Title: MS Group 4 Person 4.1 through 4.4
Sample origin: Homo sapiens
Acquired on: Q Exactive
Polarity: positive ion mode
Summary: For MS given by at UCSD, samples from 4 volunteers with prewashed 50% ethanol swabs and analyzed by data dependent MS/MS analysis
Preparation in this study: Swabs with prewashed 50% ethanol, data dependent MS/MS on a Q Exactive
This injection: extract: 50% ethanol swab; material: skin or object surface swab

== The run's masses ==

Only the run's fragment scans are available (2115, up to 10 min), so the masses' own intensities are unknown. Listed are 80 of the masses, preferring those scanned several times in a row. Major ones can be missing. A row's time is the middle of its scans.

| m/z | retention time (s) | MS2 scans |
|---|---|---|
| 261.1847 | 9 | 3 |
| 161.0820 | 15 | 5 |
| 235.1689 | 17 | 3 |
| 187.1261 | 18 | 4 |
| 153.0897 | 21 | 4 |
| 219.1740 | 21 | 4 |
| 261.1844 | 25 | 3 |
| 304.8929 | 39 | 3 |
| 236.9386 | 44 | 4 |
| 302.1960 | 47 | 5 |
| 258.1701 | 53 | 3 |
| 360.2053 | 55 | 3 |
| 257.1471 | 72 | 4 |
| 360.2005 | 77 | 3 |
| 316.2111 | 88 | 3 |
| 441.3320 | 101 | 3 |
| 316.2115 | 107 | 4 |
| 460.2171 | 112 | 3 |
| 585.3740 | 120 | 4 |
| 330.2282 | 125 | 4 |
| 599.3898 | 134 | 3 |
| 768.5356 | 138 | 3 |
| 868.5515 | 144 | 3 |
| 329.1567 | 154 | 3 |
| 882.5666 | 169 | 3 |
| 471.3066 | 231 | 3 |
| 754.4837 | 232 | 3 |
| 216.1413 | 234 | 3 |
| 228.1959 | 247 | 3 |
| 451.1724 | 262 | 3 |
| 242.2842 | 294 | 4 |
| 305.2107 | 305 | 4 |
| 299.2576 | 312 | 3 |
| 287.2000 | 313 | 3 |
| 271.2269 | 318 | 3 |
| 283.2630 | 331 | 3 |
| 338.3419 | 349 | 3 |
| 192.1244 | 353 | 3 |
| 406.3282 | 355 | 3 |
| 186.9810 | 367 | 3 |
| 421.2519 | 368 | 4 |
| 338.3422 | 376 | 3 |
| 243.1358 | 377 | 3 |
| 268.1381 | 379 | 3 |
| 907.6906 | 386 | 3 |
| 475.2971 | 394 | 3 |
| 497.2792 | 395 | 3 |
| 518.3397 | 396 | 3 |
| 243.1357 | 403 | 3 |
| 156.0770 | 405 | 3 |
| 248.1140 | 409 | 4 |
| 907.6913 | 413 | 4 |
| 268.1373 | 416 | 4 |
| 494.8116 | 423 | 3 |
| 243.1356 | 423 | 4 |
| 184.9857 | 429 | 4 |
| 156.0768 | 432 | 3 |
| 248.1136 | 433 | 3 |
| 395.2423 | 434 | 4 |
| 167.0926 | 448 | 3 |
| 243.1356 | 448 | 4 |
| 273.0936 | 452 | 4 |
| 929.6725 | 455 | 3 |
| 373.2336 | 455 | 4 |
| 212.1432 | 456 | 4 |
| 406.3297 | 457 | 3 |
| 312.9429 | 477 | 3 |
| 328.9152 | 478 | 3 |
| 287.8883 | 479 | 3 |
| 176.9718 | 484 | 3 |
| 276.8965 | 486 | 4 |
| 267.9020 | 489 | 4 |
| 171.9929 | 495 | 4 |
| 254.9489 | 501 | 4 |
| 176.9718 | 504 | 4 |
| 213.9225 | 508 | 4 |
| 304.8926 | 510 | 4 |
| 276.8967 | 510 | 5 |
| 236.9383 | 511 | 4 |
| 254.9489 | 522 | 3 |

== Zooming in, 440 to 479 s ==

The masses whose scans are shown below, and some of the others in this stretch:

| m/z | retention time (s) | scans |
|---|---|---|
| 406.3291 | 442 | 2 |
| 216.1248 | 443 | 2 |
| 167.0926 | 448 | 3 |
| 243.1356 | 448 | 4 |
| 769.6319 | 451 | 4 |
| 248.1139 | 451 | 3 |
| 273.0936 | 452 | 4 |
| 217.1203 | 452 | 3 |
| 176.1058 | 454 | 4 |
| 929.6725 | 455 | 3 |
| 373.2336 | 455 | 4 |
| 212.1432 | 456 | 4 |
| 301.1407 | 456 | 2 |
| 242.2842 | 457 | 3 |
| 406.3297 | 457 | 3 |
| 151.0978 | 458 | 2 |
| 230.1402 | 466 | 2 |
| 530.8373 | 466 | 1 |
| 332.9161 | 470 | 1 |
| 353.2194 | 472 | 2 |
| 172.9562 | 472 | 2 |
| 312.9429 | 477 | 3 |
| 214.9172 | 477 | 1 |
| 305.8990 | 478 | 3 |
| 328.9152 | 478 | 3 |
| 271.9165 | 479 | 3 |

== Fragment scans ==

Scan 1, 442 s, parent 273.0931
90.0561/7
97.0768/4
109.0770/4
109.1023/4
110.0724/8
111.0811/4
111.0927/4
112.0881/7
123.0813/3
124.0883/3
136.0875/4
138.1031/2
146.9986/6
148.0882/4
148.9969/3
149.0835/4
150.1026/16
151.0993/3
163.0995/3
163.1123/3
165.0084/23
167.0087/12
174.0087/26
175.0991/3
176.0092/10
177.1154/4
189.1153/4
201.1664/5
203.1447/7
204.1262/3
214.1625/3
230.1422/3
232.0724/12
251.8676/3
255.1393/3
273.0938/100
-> By mass alone: 123.0813 C8H11O+, 97.0768 C5H9N2+. No formula scored well. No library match.

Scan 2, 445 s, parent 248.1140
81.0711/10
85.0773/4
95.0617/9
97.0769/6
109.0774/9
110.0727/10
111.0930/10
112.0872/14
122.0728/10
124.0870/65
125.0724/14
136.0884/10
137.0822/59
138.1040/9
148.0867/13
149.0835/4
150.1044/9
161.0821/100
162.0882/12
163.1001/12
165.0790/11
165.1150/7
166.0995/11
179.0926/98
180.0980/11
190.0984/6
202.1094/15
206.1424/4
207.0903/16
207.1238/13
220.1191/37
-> Tentative composition C11H14N5O2+.
Fragment ions: 220.1191 = C10H14N5O+; 202.1094 = C10H12N5+; 190.0984 = C10H12N3O+; 179.0926 = C8H11N4O+; 165.0790 = C9H11NO2+•; 161.0821 = C8H9N4+; 149.0835 = C7H9N4+; 148.0867 = C8H10N3+; 137.0822 = C6H9N4+; 124.0870 = C6H10N3+; 112.0872 = C5H10N3+; 97.0769 = C5H9N2+; 85.0773 = C4H9N2+

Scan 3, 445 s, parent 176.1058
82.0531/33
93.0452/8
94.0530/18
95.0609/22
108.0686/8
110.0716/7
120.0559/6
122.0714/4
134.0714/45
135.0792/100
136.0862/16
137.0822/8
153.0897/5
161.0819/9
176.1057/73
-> By mass alone: 137.0822 C6H9N4+, 134.0714 C7H8N3+, 120.0559 C6H6N3+, 110.0716 C5H8N3+. No formula scored well. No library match.

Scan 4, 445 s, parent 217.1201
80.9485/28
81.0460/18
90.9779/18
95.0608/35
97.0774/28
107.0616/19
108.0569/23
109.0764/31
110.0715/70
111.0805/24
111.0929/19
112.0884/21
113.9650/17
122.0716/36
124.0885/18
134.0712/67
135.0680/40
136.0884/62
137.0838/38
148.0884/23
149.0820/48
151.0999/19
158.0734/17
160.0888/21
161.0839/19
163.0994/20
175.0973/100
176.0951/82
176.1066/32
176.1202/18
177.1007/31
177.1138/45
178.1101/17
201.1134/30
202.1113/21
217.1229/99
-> By mass alone: 134.0712 C7H8N3+, 122.0716 C6H8N3+, 111.0805 C7H11O+, 110.0715 C5H8N3+, 109.0764 C6H9N2+, 95.0608 C5H7N2+. Often a marker: 110.0715 (histidine immonium); isomers are possible. No formula scored well. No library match.

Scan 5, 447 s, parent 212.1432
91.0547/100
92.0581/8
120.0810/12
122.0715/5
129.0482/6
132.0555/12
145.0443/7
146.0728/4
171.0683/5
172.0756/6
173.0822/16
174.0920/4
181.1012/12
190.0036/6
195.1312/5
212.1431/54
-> Likely dibemethine, CN(Cc1ccccc1)Cc1ccccc1 (C15H17N, [M+H]+).
Possible structures for C15H17N [M+H]+ (probability): dibemethine, CN(Cc1ccccc1)Cc1ccccc1: 0.77; none of these: 0.23
Fragment ions: 212.1431 = C15H18N+ (precursor); 181.1012 = C14H13+; 120.0810 = C8H10N+ from *N(C)Cc1ccccc1; 91.0547 = C7H7+ benzyl/tropylium

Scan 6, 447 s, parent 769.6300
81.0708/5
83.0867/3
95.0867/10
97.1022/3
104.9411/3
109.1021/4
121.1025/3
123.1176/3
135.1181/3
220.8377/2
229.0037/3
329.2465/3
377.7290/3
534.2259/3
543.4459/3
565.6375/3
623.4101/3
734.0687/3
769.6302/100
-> Tentative composition C47H86NaO6+.
Fragment ions: 769.6302 = C47H86NaO6+ (precursor); 329.2465 = C20H34NaO2+; 135.1181 = C10H15+; 123.1176 = C9H15+; 121.1025 = C9H13+; 109.1021 = C8H13+; 97.1022 = C7H13+; 95.0867 = C7H11+; 83.0867 = C6H11+; 81.0708 = C6H9+

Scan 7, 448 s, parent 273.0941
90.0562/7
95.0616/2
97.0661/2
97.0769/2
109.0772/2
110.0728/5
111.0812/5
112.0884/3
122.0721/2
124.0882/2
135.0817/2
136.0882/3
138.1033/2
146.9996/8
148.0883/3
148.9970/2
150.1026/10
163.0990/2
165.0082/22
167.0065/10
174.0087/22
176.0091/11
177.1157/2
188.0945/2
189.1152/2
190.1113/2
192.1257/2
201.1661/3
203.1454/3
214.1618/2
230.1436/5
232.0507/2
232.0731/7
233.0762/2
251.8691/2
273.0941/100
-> By mass alone: 150.1026 C8H12N3+, 111.0812 C7H11O+. No formula scored well. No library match.

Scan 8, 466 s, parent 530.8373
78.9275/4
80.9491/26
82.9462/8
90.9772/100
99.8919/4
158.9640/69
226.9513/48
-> Likely salt cluster ion: C5H9O12Cl2Na7K+.

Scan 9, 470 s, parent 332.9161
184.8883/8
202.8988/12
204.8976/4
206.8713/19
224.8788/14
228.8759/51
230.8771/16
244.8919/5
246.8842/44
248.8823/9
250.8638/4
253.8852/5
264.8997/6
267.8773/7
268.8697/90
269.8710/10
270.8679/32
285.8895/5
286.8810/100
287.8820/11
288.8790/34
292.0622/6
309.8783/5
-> Likely inorganic or metal-containing ion.

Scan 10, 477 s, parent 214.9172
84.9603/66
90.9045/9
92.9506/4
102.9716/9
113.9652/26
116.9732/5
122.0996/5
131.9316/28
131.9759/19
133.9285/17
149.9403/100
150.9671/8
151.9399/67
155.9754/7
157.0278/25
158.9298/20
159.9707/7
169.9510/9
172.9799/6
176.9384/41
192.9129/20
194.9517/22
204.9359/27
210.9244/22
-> Likely inorganic or metal-containing ion.

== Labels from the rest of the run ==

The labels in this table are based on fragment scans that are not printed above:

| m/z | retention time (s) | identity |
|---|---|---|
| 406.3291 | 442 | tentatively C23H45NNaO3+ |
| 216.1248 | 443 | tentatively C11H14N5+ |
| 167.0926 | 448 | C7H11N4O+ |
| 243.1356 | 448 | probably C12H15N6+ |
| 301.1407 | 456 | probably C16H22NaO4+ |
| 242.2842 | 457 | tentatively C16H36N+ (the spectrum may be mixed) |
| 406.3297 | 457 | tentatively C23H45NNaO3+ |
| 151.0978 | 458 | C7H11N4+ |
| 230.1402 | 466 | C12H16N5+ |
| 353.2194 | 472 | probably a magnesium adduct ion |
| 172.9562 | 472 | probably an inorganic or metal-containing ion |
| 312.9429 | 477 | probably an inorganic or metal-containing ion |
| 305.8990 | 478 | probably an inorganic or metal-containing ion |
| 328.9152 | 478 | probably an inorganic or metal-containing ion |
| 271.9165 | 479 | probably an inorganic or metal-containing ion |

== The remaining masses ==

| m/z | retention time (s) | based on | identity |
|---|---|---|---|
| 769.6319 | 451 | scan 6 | tentatively C47H86NaO6+ |
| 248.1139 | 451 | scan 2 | tentatively C11H14N5O2+ |
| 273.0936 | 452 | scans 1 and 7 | unassigned |
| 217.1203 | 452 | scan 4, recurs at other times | unassigned (perhaps background, or a peak's tail) |
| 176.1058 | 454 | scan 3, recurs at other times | unassigned (perhaps background, or a peak's tail) |
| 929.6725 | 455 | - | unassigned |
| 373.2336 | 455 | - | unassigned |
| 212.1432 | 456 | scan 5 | likely dibemethine, C15H17N [M+H]+ |
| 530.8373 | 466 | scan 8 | probably a salt cluster ion |
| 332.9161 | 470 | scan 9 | probably an inorganic or metal-containing ion |
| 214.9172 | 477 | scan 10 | probably an inorganic or metal-containing ion |